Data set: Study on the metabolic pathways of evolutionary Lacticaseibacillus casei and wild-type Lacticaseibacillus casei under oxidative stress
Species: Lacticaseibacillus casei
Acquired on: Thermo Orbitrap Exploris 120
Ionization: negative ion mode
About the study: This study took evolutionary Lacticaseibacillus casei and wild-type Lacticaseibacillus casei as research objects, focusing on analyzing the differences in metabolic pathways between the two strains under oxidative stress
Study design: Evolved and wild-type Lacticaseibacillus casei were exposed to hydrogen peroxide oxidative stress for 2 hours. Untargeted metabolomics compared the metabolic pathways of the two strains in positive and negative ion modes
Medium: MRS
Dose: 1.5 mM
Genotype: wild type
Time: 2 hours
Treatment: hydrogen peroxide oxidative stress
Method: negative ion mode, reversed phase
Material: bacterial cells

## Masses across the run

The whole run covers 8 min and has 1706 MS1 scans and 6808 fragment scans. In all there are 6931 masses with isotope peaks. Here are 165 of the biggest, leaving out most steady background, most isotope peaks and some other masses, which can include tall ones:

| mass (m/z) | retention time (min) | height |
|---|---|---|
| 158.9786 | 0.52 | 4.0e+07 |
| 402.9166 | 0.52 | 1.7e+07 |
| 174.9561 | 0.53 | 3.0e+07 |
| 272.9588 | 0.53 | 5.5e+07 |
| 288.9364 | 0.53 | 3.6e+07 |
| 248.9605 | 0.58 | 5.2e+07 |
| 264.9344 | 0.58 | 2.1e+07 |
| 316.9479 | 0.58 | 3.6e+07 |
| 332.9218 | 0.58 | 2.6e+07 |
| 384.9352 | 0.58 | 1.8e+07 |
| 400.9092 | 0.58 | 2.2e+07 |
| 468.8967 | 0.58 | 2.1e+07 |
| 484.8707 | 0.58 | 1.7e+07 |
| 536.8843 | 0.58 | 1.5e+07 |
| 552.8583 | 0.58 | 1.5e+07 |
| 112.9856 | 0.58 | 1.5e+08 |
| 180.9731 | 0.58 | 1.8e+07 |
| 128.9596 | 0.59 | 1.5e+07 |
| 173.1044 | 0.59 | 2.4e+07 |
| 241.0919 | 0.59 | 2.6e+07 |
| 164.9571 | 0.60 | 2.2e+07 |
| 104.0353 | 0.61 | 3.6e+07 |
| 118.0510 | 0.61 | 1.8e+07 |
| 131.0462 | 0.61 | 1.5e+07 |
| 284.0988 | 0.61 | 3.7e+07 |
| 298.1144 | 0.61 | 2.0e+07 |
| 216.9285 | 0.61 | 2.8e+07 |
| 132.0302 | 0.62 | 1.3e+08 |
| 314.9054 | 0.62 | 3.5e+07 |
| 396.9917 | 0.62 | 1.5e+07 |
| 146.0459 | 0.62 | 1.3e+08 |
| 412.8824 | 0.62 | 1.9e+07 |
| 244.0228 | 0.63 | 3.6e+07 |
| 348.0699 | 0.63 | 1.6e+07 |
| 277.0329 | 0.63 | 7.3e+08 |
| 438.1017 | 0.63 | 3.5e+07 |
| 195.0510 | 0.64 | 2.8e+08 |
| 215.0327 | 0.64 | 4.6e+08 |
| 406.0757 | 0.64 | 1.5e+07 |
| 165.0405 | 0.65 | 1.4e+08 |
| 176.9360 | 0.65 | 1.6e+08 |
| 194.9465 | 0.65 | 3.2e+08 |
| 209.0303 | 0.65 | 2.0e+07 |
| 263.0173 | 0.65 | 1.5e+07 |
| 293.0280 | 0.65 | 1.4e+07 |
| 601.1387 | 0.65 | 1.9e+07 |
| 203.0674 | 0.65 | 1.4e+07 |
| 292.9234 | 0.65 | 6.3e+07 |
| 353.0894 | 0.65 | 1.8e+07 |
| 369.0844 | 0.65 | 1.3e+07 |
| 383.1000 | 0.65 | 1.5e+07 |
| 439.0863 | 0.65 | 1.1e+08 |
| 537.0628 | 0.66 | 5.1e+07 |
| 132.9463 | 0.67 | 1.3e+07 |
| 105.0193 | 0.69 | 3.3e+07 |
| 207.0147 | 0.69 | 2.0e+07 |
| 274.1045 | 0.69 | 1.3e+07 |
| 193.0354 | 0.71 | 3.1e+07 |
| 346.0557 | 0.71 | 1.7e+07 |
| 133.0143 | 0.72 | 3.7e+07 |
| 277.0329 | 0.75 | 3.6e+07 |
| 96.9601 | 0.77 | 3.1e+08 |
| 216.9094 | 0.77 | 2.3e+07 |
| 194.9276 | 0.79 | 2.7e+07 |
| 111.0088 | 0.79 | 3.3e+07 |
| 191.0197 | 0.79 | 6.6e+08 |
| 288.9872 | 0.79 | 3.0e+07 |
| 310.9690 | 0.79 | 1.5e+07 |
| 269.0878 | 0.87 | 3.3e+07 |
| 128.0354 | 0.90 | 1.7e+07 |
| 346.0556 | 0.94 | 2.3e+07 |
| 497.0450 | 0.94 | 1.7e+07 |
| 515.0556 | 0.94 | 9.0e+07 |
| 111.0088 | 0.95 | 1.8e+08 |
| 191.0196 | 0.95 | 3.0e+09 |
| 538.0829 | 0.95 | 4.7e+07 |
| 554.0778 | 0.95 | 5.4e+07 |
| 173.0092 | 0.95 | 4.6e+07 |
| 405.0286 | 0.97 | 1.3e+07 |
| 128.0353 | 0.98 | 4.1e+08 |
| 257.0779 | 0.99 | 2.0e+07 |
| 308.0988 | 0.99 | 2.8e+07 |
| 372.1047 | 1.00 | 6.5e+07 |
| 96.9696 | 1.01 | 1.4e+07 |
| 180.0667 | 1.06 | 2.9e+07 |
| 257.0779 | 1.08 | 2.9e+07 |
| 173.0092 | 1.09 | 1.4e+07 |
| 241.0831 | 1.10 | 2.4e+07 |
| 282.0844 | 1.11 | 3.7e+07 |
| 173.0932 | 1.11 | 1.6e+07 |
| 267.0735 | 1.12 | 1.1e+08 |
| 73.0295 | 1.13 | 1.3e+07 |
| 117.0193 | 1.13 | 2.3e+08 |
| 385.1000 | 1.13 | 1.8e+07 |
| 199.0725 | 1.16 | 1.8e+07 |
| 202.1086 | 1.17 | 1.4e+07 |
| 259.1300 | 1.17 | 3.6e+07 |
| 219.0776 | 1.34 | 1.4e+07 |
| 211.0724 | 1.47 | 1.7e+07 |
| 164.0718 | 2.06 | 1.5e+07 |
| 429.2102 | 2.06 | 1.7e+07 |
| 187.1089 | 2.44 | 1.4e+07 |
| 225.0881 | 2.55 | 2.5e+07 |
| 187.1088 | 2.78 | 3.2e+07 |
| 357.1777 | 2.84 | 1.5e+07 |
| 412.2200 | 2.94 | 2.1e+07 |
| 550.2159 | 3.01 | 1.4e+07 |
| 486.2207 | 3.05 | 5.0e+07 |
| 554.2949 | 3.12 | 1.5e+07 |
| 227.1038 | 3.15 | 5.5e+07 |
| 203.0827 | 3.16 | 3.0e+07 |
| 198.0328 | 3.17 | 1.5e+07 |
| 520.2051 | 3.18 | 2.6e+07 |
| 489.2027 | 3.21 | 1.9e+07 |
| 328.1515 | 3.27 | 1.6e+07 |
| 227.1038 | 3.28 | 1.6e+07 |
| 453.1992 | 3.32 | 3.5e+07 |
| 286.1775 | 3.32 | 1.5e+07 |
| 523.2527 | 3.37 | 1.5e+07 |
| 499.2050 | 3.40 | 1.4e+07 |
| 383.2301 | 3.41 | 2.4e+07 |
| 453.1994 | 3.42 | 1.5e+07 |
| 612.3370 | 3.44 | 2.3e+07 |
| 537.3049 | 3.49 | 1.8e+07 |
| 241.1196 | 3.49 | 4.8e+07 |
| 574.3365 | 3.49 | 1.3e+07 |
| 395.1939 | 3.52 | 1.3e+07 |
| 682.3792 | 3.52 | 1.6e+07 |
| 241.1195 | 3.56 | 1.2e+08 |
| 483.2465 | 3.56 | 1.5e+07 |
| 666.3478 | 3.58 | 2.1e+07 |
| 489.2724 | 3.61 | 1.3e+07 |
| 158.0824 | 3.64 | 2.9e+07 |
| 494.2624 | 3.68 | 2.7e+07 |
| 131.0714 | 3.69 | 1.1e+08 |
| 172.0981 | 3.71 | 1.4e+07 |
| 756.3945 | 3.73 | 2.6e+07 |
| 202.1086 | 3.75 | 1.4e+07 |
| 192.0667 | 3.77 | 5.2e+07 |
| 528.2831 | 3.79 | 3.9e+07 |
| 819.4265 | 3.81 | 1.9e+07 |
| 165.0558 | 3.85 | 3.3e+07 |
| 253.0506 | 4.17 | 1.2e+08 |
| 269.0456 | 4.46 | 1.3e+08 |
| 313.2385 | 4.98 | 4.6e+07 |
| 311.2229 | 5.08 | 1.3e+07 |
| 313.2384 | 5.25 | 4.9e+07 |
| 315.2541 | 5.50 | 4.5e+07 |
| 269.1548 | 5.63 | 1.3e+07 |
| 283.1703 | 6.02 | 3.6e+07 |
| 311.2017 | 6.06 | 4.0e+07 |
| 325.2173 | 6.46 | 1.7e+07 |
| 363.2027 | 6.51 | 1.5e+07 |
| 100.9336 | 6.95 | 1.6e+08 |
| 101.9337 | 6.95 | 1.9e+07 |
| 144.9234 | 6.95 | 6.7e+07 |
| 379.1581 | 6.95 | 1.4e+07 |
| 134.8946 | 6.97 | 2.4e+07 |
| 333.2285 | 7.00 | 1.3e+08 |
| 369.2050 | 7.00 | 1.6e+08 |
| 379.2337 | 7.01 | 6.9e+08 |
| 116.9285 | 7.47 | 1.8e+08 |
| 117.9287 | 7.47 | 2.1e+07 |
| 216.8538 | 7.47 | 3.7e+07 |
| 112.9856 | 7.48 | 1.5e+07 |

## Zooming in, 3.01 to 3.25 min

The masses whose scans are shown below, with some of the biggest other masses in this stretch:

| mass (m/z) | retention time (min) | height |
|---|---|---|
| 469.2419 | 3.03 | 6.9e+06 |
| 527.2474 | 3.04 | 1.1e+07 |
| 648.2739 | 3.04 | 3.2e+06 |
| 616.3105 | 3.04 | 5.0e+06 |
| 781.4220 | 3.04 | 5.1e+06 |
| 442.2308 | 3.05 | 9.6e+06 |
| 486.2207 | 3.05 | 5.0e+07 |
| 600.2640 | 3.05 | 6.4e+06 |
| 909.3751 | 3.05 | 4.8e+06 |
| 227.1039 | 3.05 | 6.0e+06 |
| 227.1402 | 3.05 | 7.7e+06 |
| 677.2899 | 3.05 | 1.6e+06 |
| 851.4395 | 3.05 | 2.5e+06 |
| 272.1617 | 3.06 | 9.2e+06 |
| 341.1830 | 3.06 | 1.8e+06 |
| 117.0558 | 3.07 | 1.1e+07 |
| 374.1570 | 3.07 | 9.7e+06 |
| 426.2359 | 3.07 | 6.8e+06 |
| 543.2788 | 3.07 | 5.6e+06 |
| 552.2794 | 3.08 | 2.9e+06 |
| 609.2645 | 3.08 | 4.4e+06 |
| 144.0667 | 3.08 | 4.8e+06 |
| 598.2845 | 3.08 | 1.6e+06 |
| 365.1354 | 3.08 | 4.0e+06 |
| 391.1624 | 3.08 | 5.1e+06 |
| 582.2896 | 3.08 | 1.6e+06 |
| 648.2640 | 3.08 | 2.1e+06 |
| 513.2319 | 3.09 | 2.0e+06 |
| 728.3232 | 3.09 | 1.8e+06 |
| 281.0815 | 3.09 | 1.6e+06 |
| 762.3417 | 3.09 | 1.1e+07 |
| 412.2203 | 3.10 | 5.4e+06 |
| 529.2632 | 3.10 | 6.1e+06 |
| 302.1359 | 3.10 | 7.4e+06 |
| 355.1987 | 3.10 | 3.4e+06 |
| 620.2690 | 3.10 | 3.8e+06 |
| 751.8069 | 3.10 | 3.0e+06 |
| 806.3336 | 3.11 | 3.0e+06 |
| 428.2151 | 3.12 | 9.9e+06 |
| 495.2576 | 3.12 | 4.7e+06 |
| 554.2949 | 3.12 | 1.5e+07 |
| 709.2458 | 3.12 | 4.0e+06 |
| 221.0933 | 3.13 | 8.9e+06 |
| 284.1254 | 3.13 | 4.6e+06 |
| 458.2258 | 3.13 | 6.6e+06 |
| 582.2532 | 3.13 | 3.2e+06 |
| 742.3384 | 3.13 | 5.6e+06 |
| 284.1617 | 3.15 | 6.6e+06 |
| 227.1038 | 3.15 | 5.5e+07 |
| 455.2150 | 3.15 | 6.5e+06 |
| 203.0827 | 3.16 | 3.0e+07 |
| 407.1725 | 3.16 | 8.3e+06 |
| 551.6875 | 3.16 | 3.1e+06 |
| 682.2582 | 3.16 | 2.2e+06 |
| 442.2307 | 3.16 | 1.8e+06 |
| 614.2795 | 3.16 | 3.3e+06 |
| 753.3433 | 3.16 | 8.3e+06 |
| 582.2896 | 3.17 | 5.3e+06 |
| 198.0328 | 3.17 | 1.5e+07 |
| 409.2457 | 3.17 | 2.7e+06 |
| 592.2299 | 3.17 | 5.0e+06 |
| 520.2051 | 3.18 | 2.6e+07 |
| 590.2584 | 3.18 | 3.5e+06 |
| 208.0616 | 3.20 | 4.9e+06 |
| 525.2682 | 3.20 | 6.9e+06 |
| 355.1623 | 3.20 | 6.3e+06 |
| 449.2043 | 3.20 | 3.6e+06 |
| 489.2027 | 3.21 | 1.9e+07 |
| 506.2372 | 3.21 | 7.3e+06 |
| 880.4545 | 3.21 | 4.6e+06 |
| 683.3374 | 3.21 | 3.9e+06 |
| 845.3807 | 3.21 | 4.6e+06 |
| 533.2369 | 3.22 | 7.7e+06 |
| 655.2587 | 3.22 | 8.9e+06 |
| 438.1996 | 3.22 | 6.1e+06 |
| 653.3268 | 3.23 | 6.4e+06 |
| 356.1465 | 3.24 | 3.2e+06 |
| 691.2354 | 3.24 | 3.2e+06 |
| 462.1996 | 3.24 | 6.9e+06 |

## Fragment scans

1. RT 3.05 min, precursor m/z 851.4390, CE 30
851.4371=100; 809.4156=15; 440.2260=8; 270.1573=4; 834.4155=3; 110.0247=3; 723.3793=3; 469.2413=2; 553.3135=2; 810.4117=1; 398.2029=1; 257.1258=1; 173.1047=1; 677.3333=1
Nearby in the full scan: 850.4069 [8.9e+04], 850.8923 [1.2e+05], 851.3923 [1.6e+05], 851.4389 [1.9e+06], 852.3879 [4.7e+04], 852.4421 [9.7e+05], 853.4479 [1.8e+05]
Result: Best ion formula, uncertain: C36H59N12O12-.
Assigned peaks:
- 110.0247 C5H4NO2-
- 173.1047 C6H13N4O2-
- 257.1258 C10H17N4O4-
- 270.1573 C11H20N5O3-
- 398.2029 C16H32NO10-
- 677.3333 C24H45N12O11- loss of C12H14O
- 723.3793 C31H51N10O10- loss of C5H8N2O2
- 809.4156 C35H57N10O12- loss of CH2N2
- 810.4117 C34H56N11O12- loss of C2H3N
- 851.4371 precursor

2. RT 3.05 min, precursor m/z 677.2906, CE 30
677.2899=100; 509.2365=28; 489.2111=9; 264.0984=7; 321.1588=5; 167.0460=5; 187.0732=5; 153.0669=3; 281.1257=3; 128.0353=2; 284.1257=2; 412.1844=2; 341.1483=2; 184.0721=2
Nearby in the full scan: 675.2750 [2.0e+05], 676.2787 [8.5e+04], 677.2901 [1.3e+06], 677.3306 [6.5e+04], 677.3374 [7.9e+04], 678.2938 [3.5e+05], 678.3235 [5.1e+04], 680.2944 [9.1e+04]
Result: Ion C29H41N8O11-, likely [M-H]- of C29H42N8O11; structure open. Class: Polypeptides.
Assigned peaks:
- 128.0353 C5H6NO3-
- 153.0669 C7H9N2O2-
- 167.0460 C7H7N2O3-
- 184.0721 C7H10N3O3-
- 264.0984 C12H14N3O4-
- 281.1257 C12H17N4O4-
- 321.1588 C16H17N8-
- 341.1483 C15H17N8O2-
- 412.1844 C17H26N5O7-
- 489.2111 C22H29N6O7- loss of C7H12N2O4
- 509.2365 C22H33N6O8- loss of C7H8N2O3
- 677.2899 precursor

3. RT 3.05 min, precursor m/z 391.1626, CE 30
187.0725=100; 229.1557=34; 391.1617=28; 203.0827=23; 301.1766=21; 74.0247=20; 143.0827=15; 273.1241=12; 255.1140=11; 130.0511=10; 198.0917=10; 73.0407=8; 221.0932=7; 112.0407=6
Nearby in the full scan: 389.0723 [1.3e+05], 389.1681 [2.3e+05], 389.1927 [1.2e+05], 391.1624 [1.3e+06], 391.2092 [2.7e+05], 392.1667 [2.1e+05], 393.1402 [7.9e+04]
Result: Composition C18H23N4O6-; not identified further.
Assigned peaks:
- 73.0407 C2H5N2O-
- 74.0247 C2H4NO2-
- 112.0407 C5H6NO2-
- 130.0511 C5H8NO3-
- 143.0827 C6H11N2O2-
- 187.0725 C7H11N2O4-
- 198.0917 C13H12NO- loss of C5H11N3O5
- 203.0827 C11H11N2O2- loss of C7H12N2O4
- 221.0932 C11H13N2O3- loss of C7H10N2O3
- 255.1140 C15H15N2O2- loss of C3H8N2O4
- 273.1241 C15H17N2O3- loss of C3H6N2O3
- 391.1617 precursor

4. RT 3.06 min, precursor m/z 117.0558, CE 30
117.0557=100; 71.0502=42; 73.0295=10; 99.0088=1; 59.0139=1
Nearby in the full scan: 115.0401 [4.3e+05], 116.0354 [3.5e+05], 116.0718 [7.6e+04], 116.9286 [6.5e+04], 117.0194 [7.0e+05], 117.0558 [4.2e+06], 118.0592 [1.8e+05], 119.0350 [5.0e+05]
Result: Composition C5H9O3-; not identified further.
Assigned peaks:
- 71.0502 C4H7O- loss of CH2O2
- 73.0295 C3H5O2- loss of C2H4O
- 117.0557 precursor

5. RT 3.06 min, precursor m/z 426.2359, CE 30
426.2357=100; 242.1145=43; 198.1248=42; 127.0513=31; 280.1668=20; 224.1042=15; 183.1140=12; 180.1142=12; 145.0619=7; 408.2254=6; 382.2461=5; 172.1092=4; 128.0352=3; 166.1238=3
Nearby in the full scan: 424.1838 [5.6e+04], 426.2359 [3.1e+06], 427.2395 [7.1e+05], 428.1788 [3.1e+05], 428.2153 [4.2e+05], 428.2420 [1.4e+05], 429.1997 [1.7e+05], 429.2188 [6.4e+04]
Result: Ion C19H32N5O6-, likely [M-H]- of C19H33N5O6; structure open. Class: Polypeptides.
Assigned peaks:
- 127.0513 C5H7N2O2-
- 128.0352 C5H6NO3-
- 145.0619 C5H9N2O3-
- 166.1238 C10H16NO-
- 172.1092 C7H14N3O2-
- 180.1142 C9H14N3O-
- 183.1140 C9H15N2O2-
- 198.1248 C9H16N3O2-
- 224.1042 C10H14N3O3-
- 242.1145 C10H16N3O4- loss of C9H16N2O2
- 280.1668 C14H22N3O3- loss of C5H10N2O3
- 382.2461 C18H32N5O4- loss of CO2
- 408.2254 C19H30N5O5- loss of H2O
- 426.2357 precursor

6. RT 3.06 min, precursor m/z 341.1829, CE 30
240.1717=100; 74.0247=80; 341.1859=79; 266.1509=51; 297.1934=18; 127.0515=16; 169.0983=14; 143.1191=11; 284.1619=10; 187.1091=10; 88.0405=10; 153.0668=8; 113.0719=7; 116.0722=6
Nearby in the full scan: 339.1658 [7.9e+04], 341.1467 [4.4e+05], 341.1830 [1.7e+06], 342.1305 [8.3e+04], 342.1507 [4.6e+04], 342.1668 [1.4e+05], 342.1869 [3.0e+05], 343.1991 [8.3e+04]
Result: Precursor loses CO2 to 297.1934, C2H5NO2 to 266.1509. Tentative formulas, best first: C15H25N4O5- 0.74. The first would be C15H26N4O5 as [M-H]-. Under C15H25N4O5-: peaks explained: 297.1934 C14H25N4O3-, 284.1619 C13H22N3O4-, 266.1509 C13H20N3O3-, 240.1717 C12H22N3O2-, 187.1091 C8H15N2O3-, 169.0983 C8H13N2O2-, 153.0668 C7H9N2O2-, 143.1191 C7H15N2O-, 127.0515 C5H7N2O2-, 116.0722 C5H10NO2-, 113.0719 C5H9N2O-, 88.0405 C3H6NO2-, 74.0247 C2H4NO2-.

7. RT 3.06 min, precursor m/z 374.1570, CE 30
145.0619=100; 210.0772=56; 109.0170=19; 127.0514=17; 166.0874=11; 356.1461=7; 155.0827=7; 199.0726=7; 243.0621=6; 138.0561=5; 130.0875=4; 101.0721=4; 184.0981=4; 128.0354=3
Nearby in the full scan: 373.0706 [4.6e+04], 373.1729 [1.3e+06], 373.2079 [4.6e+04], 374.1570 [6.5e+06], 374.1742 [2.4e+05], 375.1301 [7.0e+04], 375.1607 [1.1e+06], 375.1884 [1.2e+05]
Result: Ion C15H24N3O8-, likely [M-H]- of C15H25N3O8; structure open. Class: Polypeptides.
Candidates for C15H25N3O8 [M-H]-, with the chance of each:
- 0.18 Glu-Asp-Ile, CCC(C)C(NC(=O)C(CC(=O)O)NC(=O)C(N)CCC(=O)O)C(=O)O
- 0.09 Glu-Asp-Leu, CC(C)CC(NC(=O)C(CC(=O)O)NC(=O)C(N)CCC(=O)O)C(=O)O
- 0.73 not listed
Assigned peaks:
- 109.0170 C5H3NO2-•
- 127.0514 C5H7N2O2-
- 130.0875 C6H12NO2-
- 138.0561 C7H8NO2-
- 145.0619 C5H9N2O3-
- 155.0827 C7H11N2O2-
- 166.0874 C9H12NO2-
- 199.0726 C8H11N2O4- loss of C7H13NO4
- 210.0772 C10H12NO4- loss of C5H12N2O4
- 243.0621 C9H11N2O6- loss of C6H13NO2
- 356.1461 C15H22N3O7- loss of H2O

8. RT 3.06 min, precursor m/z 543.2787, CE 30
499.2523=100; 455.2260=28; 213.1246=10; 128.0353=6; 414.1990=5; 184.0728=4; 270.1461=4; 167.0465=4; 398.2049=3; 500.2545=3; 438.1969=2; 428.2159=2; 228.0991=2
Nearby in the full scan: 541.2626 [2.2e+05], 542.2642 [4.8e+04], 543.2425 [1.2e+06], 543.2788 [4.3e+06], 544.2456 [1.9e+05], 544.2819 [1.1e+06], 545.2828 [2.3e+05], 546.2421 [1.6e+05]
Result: Ion C23H39N6O9-, likely [M-H]- of C23H40N6O9; structure open.
Candidates for C23H40N6O9 [M-H]-, with the chance of each:
- 0.15 CC(C)C(NC(=O)C1CCCN1C(=O)C(NC(=O)C(CCC(N)=O)NC(=O)C(N)C(C)O)C(C)O)C(=O)O (in silico)
- 0.85 not listed
Assigned peaks:
- 128.0353 C5H6NO3-
- 184.0728 C7H10N3O3-
- 213.1246 C10H17N2O3-
- 414.1990 C17H28N5O7- loss of C6H11NO2
- 455.2260 C19H31N6O7- loss of C4H8O2
- 499.2523 C21H35N6O8- loss of C2H4O

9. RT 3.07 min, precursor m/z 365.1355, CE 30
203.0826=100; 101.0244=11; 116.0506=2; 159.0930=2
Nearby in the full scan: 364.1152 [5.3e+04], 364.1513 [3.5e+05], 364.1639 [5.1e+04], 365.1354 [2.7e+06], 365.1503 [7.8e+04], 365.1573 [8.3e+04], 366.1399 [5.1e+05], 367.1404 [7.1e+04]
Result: Ion C17H21N2O7-, likely [M-H]- of C17H22N2O7; structure open. Class: Carboxylic acids and derivatives.
Candidates for C17H22N2O7 [M-H]-, with the chance of each:
- 0.07 1-beta-D-Glucopyranosyl-L-tryptophan, NC(Cc1cn(C2OC(CO)C(O)C(O)C2O)c2ccccc12)C(=O)O
- 0.05 N-(1-Deoxy-1-fructosyl)tryptophan, O=C(O)C(Cc1c[nH]c2ccccc12)NCC1(O)OC(CO)C(O)C1O
- 0.05 NC(Cc1c[nH]c2ccccc12)C(=O)OCC1OC(O)C(O)C(O)C1O
- 0.03 NC(Cc1c[nH]c2ccccc12)C(=O)OCC1OC(O)(CO)C(O)C1O
- 0.03 NC(Cc1c[nH]c2ccccc12)C(=O)OC1C(O)OC(CO)C(O)C1O
- 0.77 not listed
Assigned peaks:
- 101.0244 C4H5O3-
- 203.0826 C11H11N2O2- loss of C6H10O5

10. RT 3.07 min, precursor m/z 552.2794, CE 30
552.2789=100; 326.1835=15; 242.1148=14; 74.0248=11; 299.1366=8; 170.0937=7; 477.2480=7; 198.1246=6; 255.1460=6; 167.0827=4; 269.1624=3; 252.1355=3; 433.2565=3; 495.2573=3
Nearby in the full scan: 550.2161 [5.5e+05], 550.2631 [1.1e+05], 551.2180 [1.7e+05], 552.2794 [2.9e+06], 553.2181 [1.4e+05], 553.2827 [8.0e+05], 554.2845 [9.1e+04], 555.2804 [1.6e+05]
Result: Ion C24H38N7O8-, likely [M-H]- of C24H39N7O8; structure open. Class: Polypeptides.
Candidates for C24H39N7O8 [M-H]-, with the chance of each:
- 0.21 CC(NC(=O)C1CCCN1C(=O)CNC(=O)C(NC(=O)C1CCCN1C(=O)CN)C(C)C)C(=O)NCC(=O)O (in silico)
- 0.79 not listed
Assigned peaks:
- 74.0248 C2H4NO2-
- 167.0827 C8H11N2O2-
- 170.0937 C7H12N3O2-
- 198.1246 C9H16N3O2-
- 242.1148 C10H16N3O4-
- 252.1355 C12H18N3O3-
- 269.1624 C12H21N4O3-
- 299.1366 C12H19N4O5-
- 326.1835 C14H24N5O4-
- 495.2573 C22H35N6O7- loss of C2H3NO
- 552.2789 precursor

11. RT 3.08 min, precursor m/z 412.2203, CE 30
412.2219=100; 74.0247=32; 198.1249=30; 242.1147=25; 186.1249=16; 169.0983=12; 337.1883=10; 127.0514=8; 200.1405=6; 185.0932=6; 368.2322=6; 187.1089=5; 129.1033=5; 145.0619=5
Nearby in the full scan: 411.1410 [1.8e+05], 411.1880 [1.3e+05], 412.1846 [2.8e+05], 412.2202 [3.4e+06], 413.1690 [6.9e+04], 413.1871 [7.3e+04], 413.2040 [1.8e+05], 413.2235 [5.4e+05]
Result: [M-H]- of C18H31N5O6; a weak lead is CCC(C)C(N)C(=O)N1CCCC1C(=O)NC(C)C(=O)NCC(=O)NCC(=O)O or something close to it. Class: Polypeptides.
Assigned peaks:
- 74.0247 C2H4NO2-
- 127.0514 C5H7N2O2-
- 129.1033 C6H13N2O-
- 145.0619 C5H9N2O3-
- 169.0983 C8H13N2O2-
- 185.0932 C8H13N2O3-
- 186.1249 C8H16N3O2-
- 187.1089 C8H15N2O3-
- 198.1249 C9H16N3O2-
- 200.1405 C9H18N3O2-
- 242.1147 C10H16N3O4- loss of C8H14N2O2
- 337.1883 C16H25N4O4- loss of C2H5NO2
- 412.2219 precursor

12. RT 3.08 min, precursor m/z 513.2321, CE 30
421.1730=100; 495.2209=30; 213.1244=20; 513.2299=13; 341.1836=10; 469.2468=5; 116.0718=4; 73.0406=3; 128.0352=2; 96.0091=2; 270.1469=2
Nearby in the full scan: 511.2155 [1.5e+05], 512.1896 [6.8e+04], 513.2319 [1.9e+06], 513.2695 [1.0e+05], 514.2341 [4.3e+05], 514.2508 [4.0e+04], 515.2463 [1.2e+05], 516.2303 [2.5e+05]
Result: Ion C21H33N6O9-, likely [M-H]- of C21H34N6O9; structure open. Class: Polypeptides.
Assigned peaks:
- 116.0718 C5H10NO2-
- 213.1244 C10H17N2O3-
- 341.1836 C15H25N4O5- loss of C6H8N2O4
- 421.1730 C19H25N4O7- loss of C2H8N2O2
- 495.2209 C21H31N6O8- loss of H2O
- 513.2299 precursor

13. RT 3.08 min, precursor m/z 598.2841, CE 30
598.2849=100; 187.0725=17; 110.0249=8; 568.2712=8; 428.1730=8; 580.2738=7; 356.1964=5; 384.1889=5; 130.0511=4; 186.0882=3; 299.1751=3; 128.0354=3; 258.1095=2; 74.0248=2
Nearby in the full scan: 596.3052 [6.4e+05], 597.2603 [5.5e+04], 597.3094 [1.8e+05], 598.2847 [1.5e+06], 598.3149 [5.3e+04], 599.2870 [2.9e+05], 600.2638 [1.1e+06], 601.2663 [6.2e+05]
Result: Comes out with scan 10, and the two masses fit one molecule, C24H39N7O8, as [M-H]- there and [M+HCOO]- here. So this ion is probably C25H40N7O10-.
Assigned peaks:
- 74.0248 C2H4NO2-
- 110.0249 C5H4NO2-
- 128.0354 C5H6NO3-
- 130.0511 C5H8NO3-
- 186.0882 C7H12N3O3-
- 187.0725 C7H11N2O4-
- 258.1095 C10H16N3O5-
- 299.1751 C16H21N5O-•
- 384.1889 C16H26N5O6-
- 580.2738 C25H38N7O9- loss of H2O
- 598.2849 precursor

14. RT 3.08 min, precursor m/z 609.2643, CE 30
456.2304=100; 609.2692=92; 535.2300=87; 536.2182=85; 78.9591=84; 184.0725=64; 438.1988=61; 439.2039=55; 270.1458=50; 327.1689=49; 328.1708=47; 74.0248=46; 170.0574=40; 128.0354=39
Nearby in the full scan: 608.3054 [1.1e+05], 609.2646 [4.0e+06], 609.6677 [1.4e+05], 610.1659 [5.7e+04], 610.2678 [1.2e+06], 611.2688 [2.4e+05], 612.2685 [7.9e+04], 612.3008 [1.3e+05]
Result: By mass alone: 170.0574 C6H8N3O3-, 128.0354 C5H6NO3-, 74.0248 C2H4NO2-. Possible markers: 74.0248 (glycinate).

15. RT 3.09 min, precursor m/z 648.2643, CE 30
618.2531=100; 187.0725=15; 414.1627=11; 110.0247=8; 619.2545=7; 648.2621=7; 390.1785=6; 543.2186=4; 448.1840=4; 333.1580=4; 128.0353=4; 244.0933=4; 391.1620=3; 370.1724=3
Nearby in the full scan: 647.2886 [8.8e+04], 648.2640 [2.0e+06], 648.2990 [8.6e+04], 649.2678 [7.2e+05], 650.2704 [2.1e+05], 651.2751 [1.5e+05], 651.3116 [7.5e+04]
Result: Ion C28H38N7O11-, likely [M-H]- of C28H39N7O11; structure open.
Assigned peaks:
- 110.0247 C5H4NO2-
- 187.0725 C7H11N2O4-
- 390.1785 C18H24N5O5-
- 414.1627 C16H24N5O8-
- 618.2531 C27H36N7O10- loss of CH2O
- 648.2621 precursor

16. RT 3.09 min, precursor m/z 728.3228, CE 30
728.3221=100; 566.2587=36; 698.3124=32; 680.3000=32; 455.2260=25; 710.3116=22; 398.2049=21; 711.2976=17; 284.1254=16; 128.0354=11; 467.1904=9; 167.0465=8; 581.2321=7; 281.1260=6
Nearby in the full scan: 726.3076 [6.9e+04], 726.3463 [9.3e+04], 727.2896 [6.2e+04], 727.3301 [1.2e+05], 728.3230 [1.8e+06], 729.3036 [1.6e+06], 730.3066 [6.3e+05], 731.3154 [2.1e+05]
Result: Ion C29H46N9O13-, likely [M-H]- of C29H47N9O13; structure open.
Assigned peaks:
- 128.0354 C5H6NO3-
- 167.0465 C7H7N2O3-
- 284.1254 C12H18N3O5-
- 467.1904 C19H27N6O8-
- 566.2587 C24H36N7O9- loss of C5H10N2O4
- 581.2321 C23H33N8O10- loss of C6H13NO3
- 680.3000 C28H42N9O11- loss of CH4O2
- 698.3124 C28H44N9O12- loss of CH2O
- 710.3116 C29H44N9O12- loss of H2O
- 711.2976 C29H43N8O13- loss of NH3
- 728.3221 precursor

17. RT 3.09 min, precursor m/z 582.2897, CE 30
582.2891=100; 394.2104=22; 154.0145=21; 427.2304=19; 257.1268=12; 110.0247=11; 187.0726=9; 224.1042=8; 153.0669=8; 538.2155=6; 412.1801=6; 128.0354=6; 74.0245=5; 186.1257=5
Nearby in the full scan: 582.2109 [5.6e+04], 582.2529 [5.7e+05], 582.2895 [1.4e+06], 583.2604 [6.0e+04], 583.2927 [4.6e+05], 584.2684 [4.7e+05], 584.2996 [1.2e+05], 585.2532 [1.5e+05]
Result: Ion C25H40N7O9-, likely [M-H]- of C25H41N7O9; structure open. A better scan would help confirm this.
Assigned peaks:
- 74.0245 C2H4NO2-
- 110.0247 C5H4NO2-
- 128.0354 C5H6NO3-
- 153.0669 C7H9N2O2-
- 154.0145 C6H4NO4-
- 186.1257 C8H16N3O2-
- 187.0726 C7H11N2O4-
- 224.1042 C10H14N3O3-
- 257.1268 C12H19NO5-•
- 394.2104 C18H28N5O5- loss of C7H12N2O4
- 412.1801 C12H26N7O9- loss of C13H14
- 427.2304 C18H31N6O6- loss of C7H9NO3
- 582.2891 precursor

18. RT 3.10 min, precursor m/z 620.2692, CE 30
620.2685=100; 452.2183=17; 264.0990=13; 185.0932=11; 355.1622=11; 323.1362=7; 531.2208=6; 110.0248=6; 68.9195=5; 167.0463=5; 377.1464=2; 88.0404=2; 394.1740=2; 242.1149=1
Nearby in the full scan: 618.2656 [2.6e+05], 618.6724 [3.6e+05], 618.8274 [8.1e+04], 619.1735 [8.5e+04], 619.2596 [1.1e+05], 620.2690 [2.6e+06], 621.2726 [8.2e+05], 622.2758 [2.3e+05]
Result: Ion C27H38N7O10-, likely [M-H]- of C27H39N7O10; structure open. Class: Polypeptides.
Candidates for C27H39N7O10 [M-H]-, with the chance of each:
- 0.20 CC(NC(=O)C1CCCN1C(=O)CNC(=O)C1CC(O)CN1C(=O)C1CCCN1C(=O)CNC(=O)C1CCC(=O)N1)C(=O)O (in silico)
- 0.80 not listed
Assigned peaks:
- 88.0404 C3H6NO2-
- 110.0248 C5H4NO2-
- 167.0463 C7H7N2O3-
- 185.0932 C8H13N2O3-
- 242.1149 C10H16N3O4-
- 264.0990 C12H14N3O4-
- 323.1362 C14H19N4O5-
- 355.1622 C15H23N4O6-
- 394.1740 C17H24N5O6-
- 452.2183 C25H30N3O5- loss of C2H8N4O5
- 531.2208 C24H31N6O8- loss of C3H7NO2
- 620.2685 precursor

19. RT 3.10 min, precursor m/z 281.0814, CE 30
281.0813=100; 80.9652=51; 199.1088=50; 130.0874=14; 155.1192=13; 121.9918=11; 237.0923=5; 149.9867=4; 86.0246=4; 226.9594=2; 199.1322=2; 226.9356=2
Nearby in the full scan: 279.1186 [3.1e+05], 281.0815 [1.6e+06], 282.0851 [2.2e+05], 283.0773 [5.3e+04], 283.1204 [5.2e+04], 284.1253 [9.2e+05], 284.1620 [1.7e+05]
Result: Ion C9H17N2O6S-, likely [M-H]- of C9H18N2O6S; structure open.
Candidates for C9H18N2O6S [M-H]-, with the chance of each:
- 0.26 2-[(2-amino-3-sulfopropanoyl)amino]-3-methylpentanoic acid, CCC(C)C(NC(=O)C(N)CS(=O)(=O)O)C(=O)O
- 0.08 CC(C)CC(NC(=O)C(N)CS(=O)(=O)O)C(=O)O (in silico)
- 0.66 not listed
Assigned peaks:
- 80.9652 HO3S-
- 86.0246 C3H4NO2- loss of C6H13NO4S
- 121.9918 C2H4NO3S- loss of C7H13NO3
- 130.0874 C6H12NO2- loss of C3H5NO4S
- 149.9867 C3H4NO4S- loss of C6H13NO2
- 155.1192 C8H15N2O- loss of CH2O5S
- 199.1088 C9H15N2O3- loss of H2O3S
- 237.0923 C8H17N2O4S- loss of CO2
- 281.0813 precursor

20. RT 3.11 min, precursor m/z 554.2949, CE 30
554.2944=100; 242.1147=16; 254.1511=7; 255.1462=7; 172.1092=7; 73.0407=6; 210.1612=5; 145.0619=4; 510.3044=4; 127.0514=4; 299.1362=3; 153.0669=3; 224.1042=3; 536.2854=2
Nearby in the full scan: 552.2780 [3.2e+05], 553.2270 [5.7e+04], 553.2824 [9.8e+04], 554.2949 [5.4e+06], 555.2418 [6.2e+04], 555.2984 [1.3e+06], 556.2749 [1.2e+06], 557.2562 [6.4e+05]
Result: Composition C24H40N7O8-; not identified further. Class: Polypeptides.
Assigned peaks:
- 73.0407 C2H5N2O-
- 127.0514 C5H7N2O2-
- 145.0619 C5H9N2O3-
- 153.0669 C7H9N2O2-
- 172.1092 C7H14N3O2-
- 210.1612 C11H20N3O-
- 224.1042 C10H14N3O3-
- 242.1147 C10H16N3O4-
- 254.1511 C12H20N3O3-
- 255.1462 C11H19N4O3-
- 299.1362 C12H19N4O5-
- 510.3044 C23H40N7O6- loss of CO2
- 536.2854 C24H38N7O7- loss of H2O
- 554.2944 precursor

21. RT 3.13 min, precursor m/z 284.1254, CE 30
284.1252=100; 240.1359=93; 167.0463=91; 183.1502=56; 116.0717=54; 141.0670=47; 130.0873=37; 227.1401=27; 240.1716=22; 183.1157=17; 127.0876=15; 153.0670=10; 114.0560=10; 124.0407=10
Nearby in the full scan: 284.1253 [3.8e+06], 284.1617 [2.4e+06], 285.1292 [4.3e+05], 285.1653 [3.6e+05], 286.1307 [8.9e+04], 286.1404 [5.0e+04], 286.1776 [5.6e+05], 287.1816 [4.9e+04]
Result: Ion C12H18N3O5-, likely [M-H]- of C12H19N3O5; structure open. Class: Carboxylic acids and derivatives.
Candidates for C12H19N3O5 [M-H]-, with the chance of each:
- 0.17 CC(C)C(NC(=O)CNC(=O)C1CCC(=O)N1)C(=O)O (in silico)
- 0.83 not listed
Assigned peaks:
- 114.0560 C5H8NO2- loss of C7H10N2O3
- 116.0717 C5H10NO2- loss of C7H8N2O3
- 124.0407 C6H6NO2- loss of C6H12N2O3
- 127.0876 C6H11N2O- loss of C6H7NO4
- 130.0873 C6H12NO2- loss of C6H6N2O3
- 141.0670 C6H9N2O2- loss of C6H9NO3
- 153.0670 C7H9N2O2- loss of C5H9NO3
- 167.0463 C7H7N2O3- loss of C5H11NO2
- 240.1359 C11H18N3O3- loss of CO2
- 284.1252 precursor

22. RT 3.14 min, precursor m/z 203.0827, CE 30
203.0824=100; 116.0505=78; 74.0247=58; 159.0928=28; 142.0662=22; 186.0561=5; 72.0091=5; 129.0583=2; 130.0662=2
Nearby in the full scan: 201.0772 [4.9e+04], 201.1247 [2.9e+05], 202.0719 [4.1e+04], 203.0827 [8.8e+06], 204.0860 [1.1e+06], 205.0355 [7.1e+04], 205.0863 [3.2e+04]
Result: Tryptophan, C11H12N2O2, [M-H]-, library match (level 2). SMILES NC(Cc1c[nH]c2ccccc12)C(=O)O. Class: Indoles and derivatives.
Assigned peaks:
- 72.0091 C2H2NO2- loss of C9H9N
- 74.0247 C2H4NO2- glycinate
- 116.0505 C8H6N- (*c1c[nH]c2ccccc12)
- 142.0662 C10H8N- loss of CH3NO2
- 159.0928 C10H11N2- loss of CO2
- 186.0561 C11H8NO2- loss of NH3
- 203.0824 precursor

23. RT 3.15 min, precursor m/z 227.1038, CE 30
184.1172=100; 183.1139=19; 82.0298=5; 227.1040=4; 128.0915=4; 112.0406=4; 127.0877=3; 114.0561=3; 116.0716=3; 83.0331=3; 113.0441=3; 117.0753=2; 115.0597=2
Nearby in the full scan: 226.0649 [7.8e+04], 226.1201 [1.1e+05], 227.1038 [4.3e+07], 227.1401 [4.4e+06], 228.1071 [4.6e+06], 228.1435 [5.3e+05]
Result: Composition C10H15N2O4-; not identified further. Possibly formed in the source. Some main peaks are unassigned, so the spectrum may be mixed.

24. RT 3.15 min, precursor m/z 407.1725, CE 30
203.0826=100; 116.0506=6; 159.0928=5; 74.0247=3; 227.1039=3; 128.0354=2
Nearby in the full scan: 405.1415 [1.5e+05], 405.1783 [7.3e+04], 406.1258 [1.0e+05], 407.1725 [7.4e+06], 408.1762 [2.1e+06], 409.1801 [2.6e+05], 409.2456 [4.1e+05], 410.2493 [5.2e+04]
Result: Elutes with scan 22, and together they fit one molecule, C11H12N2O2, as [M-H]- there and [2M-H]- here. The ion is then C22H23N4O4-.
Assigned peaks:
- 116.0506 C8H6N-
- 159.0928 C10H11N2-
- 203.0826 C11H11N2O2-

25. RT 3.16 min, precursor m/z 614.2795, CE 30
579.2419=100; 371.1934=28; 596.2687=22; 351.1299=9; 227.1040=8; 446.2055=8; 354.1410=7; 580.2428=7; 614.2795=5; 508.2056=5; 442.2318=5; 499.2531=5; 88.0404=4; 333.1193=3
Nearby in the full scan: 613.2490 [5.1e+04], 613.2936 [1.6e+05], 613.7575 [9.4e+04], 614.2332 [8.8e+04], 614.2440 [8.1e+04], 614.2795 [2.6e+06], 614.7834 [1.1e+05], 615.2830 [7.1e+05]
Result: Best formula C31H39F2N5O6 as [M-H]-; not identified further.
Assigned peaks:
- 354.1410 C14H20N5O6-
- 442.2318 C25H30F2N3O2- loss of C6H8N2O4
- 499.2531 C27H33F2N4O3- loss of C4H5NO3
- 508.2056 C28H28F2N3O4- loss of C3H10N2O2
- 579.2419 C31H33F2N4O5- loss of H2O + NH3
- 596.2687 C31H36F2N5O5- loss of H2O
- 614.2795 precursor

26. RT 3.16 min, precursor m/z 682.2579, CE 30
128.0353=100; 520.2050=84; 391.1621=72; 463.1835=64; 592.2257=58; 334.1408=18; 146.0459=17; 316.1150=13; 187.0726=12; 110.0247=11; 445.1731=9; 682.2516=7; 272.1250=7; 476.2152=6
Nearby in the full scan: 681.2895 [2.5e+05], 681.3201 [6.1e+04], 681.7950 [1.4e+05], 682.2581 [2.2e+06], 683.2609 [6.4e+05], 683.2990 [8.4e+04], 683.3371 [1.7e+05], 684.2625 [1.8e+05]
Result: Ion C29H40N5O14-, likely [M-H]- of C29H41N5O14; structure open.
Candidates for C29H41N5O14 [M-H]-, with the chance of each:
- 0.21 O=C(O)CCC(NC(=O)CNC(=O)C1CC(O)CN1C(=O)C(Cc1ccccc1)NC(=O)CNCC(=O)C(O)C(O)C(O)CO)C(=O)O (in silico)
- 0.79 not listed
Assigned peaks:
- 110.0247 C5H4NO2-
- 128.0353 C5H6NO3-
- 146.0459 C5H8NO4-
- 187.0726 C7H11N2O4-
- 272.1250 C11H18N3O5-
- 316.1150 C12H18N3O7-
- 334.1408 C16H20N3O5-
- 445.1731 C21H25N4O7-
- 520.2050 C23H30N5O9- loss of C6H10O5
- 592.2257 C26H34N5O11- loss of C3H6O3
- 682.2516 precursor

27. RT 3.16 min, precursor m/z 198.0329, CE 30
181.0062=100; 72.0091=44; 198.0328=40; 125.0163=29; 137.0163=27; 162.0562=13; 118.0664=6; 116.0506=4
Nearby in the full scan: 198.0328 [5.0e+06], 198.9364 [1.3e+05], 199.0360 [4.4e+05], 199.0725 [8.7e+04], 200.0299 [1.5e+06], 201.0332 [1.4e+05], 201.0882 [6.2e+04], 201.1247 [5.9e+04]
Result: Composition C9H9ClNO2-; not identified further. Class: Carboxylic acids and derivatives.
Assigned peaks:
- 72.0091 C2H2NO2- loss of C7H7Cl
- 118.0664 C8H8N- loss of CHClO2
- 125.0163 C7H6Cl- loss of C2H3NO2
- 137.0163 C8H6Cl- loss of CH3NO2
- 162.0562 C9H8NO2- loss of HCl
- 181.0062 C9H6ClO2- loss of NH3
- 198.0328 precursor

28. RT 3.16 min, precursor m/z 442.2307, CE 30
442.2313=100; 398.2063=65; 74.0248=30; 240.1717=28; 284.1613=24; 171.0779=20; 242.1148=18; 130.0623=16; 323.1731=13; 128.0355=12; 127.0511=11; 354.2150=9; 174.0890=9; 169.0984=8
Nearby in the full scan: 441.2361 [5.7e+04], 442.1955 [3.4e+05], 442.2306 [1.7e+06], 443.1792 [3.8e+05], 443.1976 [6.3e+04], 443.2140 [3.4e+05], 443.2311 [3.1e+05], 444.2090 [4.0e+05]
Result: Ion C19H32N5O7-, likely [M-H]- of C19H33N5O7; structure open.
Assigned peaks:
- 74.0248 C2H4NO2-
- 127.0511 C5H7N2O2-
- 128.0355 C5H6NO3-
- 130.0623 C4H8N3O2-
- 169.0984 C8H13N2O2-
- 171.0779 C7H11N2O3-
- 174.0890 C6H12N3O3-
- 240.1717 C12H22N3O2-
- 242.1148 C10H16N3O4-
- 284.1613 C13H22N3O4- loss of C6H10N2O3
- 323.1731 C15H23N4O4- loss of C4H9NO3
- 354.2150 C16H28N5O4- loss of C3H4O3
- 442.2313 precursor

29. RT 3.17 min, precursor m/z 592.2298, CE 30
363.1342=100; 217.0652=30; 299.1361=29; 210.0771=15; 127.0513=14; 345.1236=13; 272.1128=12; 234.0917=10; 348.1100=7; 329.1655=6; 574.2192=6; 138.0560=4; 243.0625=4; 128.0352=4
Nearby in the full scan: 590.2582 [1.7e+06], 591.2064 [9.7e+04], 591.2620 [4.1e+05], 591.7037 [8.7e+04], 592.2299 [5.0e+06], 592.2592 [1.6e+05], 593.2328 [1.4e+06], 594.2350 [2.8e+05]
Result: Ion C23H38N5O11S-, likely [M-H]- of C23H39N5O11S; structure open. Class: Polypeptides.
Assigned peaks:
- 127.0513 C5H7N2O2-
- 128.0352 C5H6NO3-
- 138.0560 C7H8NO2-
- 210.0771 C10H12NO4-
- 243.0625 C9H11N2O6-
- 272.1128 C10H16N4O5-•
- 299.1361 C12H19N4O5-
- 345.1236 C13H21N4O5S-
- 574.2192 C23H36N5O10S- loss of H2O

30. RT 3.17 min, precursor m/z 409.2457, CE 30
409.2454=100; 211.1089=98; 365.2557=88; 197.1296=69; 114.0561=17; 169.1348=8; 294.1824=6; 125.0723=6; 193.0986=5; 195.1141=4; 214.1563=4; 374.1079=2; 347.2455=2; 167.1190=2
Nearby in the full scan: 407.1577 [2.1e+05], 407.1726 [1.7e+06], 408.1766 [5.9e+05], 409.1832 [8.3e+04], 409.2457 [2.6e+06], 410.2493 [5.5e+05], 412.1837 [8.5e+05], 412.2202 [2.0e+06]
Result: Composition C20H33N4O5-; not identified further. Class: Polypeptides.
Assigned peaks:
- 114.0561 C5H8NO2-
- 125.0723 C6H9N2O-
- 169.1348 C9H17N2O-
- 193.0986 C10H13N2O2-
- 195.1141 C10H15N2O2-
- 197.1296 C10H17N2O2-
- 211.1089 C10H15N2O3- loss of C10H18N2O2
- 294.1824 C15H24N3O3- loss of C5H9NO2
- 365.2557 C19H33N4O3- loss of CO2
- 409.2454 precursor

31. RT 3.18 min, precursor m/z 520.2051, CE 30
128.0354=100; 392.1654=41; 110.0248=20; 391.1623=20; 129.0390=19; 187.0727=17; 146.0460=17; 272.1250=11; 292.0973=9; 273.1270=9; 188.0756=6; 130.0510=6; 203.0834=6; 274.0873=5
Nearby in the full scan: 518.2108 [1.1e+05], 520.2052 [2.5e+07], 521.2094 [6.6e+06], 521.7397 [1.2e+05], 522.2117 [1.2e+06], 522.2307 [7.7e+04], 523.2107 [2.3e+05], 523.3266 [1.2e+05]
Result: Ion C23H30N5O9-, likely [M-H]- of C23H31N5O9; structure open. Class: Carboxylic acids and derivatives.
Candidates for C23H31N5O9 [M-H]-, with the chance of each:
- 0.12 NCC(=O)NC(Cc1ccccc1)C(=O)N1CC(O)CC1C(=O)NCC(=O)NC(CCC(=O)O)C(=O)O (in silico)
- 0.88 not listed
Assigned peaks:
- 110.0248 C5H4NO2-
- 128.0354 C5H6NO3-
- 130.0510 C5H8NO3-
- 146.0460 C5H8NO4-
- 187.0727 C7H11N2O4-
- 203.0834 C11H11N2O2-
- 272.1250 C11H18N3O5-
- 274.0873 C18H12NO2-
- 292.0973 C18H14NO3-
- 391.1623 C18H23N4O6- loss of C5H7NO3

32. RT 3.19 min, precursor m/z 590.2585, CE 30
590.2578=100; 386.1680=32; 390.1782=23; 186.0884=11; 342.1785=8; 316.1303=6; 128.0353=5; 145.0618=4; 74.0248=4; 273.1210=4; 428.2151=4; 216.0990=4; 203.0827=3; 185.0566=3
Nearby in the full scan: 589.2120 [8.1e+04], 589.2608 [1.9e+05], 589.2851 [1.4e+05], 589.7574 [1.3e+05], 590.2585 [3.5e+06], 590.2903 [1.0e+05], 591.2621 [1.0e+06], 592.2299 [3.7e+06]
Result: Ion C26H36N7O9-, likely [M-H]- of C26H37N7O9; structure open.
Assigned peaks:
- 74.0248 C2H4NO2-
- 128.0353 C5H6NO3-
- 145.0618 C5H9N2O3-
- 185.0566 C7H9N2O4-
- 186.0884 C7H12N3O3-
- 203.0827 C11H11N2O2-
- 216.0990 C8H14N3O4-
- 273.1210 C10H17N4O5-
- 316.1303 C16H18N3O4-
- 342.1785 C14H24N5O5-
- 386.1680 C15H24N5O7-
- 428.2151 C18H30N5O7- loss of C8H6N2O2
- 590.2578 precursor

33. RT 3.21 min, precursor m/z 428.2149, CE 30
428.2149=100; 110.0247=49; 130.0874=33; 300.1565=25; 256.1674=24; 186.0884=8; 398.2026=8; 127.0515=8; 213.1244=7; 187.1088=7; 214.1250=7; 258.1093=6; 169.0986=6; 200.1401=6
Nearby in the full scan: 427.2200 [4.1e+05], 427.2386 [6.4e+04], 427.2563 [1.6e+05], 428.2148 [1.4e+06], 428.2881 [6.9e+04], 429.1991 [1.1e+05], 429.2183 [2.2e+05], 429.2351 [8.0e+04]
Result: Ion C18H30N5O7-, likely [M-H]- of C18H31N5O7; structure open. Class: Carboxylic acids and derivatives. A better scan would help confirm this.
Assigned peaks:
- 110.0247 C5H4NO2-
- 127.0515 C5H7N2O2-
- 130.0874 C6H12NO2-
- 169.0986 C8H13N2O2-
- 186.0884 C7H12N3O3-
- 187.1088 C8H15N2O3-
- 200.1401 C9H18N3O2-
- 213.1244 C10H17N2O3-
- 256.1674 C12H22N3O3- loss of C6H8N2O4
- 258.1093 C10H16N3O5- loss of C8H14N2O2
- 300.1565 C13H22N3O5- loss of C5H8N2O2
- 428.2149 precursor

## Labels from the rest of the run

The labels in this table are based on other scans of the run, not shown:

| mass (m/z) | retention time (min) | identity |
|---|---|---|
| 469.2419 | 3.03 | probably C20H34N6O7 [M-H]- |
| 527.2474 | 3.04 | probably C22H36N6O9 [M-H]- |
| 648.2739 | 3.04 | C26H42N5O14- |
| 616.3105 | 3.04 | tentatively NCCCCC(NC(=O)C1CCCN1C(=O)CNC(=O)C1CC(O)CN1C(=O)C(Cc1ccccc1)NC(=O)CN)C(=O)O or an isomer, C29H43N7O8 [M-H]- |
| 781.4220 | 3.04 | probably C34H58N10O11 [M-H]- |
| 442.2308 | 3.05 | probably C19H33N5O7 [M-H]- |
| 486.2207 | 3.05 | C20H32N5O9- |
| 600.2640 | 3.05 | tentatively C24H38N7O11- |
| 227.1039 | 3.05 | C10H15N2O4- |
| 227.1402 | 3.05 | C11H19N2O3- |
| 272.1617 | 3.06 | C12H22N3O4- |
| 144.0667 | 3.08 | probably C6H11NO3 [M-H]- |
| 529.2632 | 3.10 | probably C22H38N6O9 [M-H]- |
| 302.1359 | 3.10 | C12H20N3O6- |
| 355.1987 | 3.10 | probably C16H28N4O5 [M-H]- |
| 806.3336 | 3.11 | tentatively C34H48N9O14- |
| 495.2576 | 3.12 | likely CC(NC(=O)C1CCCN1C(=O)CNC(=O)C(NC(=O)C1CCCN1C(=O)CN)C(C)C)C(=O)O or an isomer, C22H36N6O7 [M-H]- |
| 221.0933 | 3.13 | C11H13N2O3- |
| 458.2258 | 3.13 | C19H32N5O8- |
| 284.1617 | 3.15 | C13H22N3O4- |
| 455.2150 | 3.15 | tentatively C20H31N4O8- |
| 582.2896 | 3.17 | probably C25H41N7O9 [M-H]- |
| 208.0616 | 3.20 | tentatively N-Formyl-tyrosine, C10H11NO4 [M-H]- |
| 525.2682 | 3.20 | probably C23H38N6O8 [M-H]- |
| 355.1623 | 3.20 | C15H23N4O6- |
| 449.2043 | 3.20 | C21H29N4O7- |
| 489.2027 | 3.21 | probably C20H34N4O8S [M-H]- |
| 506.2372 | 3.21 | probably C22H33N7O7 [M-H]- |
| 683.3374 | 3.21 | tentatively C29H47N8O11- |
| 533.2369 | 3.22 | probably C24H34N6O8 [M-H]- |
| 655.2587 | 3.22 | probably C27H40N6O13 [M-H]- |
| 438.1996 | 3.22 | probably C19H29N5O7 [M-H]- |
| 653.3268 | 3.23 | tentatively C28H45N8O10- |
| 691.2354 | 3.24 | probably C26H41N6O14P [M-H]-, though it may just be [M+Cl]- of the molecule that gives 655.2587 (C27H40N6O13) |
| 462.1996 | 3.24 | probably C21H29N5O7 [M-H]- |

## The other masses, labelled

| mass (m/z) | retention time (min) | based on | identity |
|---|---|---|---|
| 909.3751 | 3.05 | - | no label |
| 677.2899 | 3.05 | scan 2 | probably C29H42N8O11 [M-H]- |
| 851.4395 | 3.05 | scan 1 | tentatively C36H59N12O12- |
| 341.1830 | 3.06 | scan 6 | no label |
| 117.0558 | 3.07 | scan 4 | C5H9O3- |
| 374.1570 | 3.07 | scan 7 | probably C15H25N3O8 [M-H]- |
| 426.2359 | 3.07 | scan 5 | probably C19H33N5O6 [M-H]- |
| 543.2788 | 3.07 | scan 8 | probably C23H40N6O9 [M-H]- |
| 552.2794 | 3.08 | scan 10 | probably C24H39N7O8 [M-H]- |
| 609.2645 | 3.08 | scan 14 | no label |
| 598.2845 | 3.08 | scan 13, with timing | probably [M+HCOO]- of the molecule that gives 552.2794 (C24H39N7O8) |
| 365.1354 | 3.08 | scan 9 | probably C17H22N2O7 [M-H]- |
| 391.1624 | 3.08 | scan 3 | C18H23N4O6- |
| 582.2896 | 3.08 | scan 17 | probably C25H41N7O9 [M-H]- |
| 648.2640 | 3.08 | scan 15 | probably C28H39N7O11 [M-H]- |
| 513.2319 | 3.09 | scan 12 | probably C21H34N6O9 [M-H]- |
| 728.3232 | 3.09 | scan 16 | probably C29H47N9O13 [M-H]- |
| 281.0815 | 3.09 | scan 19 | probably C9H18N2O6S [M-H]- |
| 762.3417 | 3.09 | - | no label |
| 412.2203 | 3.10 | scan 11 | tentatively CCC(C)C(N)C(=O)N1CCCC1C(=O)NC(C)C(=O)NCC(=O)NCC(=O)O or an isomer, C18H31N5O6 [M-H]- |
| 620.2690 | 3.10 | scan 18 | probably C27H39N7O10 [M-H]- |
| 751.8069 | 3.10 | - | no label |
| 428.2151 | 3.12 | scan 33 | probably C18H31N5O7 [M-H]- |
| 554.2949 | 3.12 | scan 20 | C24H40N7O8- |
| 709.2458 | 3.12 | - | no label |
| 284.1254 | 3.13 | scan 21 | probably C12H19N3O5 [M-H]- |
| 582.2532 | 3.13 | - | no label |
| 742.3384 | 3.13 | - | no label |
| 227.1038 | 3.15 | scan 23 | probably C10H15N2O4- (the spectrum may be mixed) |
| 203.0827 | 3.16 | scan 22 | putatively Tryptophan, C11H12N2O2 [M-H]- |
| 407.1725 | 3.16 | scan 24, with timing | probably [2M-H]- of the molecule that gives 203.0827 (putatively Tryptophan) |
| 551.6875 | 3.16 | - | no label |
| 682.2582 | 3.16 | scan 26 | probably C29H41N5O14 [M-H]- |
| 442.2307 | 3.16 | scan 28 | probably C19H33N5O7 [M-H]- |
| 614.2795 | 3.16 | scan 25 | probably C31H39F2N5O6 [M-H]- |
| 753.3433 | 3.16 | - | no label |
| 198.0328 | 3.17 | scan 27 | C9H9ClNO2- |
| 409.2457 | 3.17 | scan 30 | C20H33N4O5- |
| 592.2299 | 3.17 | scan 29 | probably C23H39N5O11S [M-H]- |
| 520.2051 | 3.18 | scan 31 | probably C23H31N5O9 [M-H]- |
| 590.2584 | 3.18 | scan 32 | probably C26H37N7O9 [M-H]- |
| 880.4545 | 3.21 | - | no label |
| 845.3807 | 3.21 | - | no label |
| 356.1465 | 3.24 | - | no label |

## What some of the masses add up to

- At 3.08 min, 2 masses probably come from one molecule, C24H39N7O8: 552.2794 [M-H]- and 598.2845 [M+HCOO]-.
- At 3.16 min, 2 masses probably come from one molecule, putatively Tryptophan (C11H12N2O2): 203.0827 [M-H]- and 407.1725 [2M-H]-.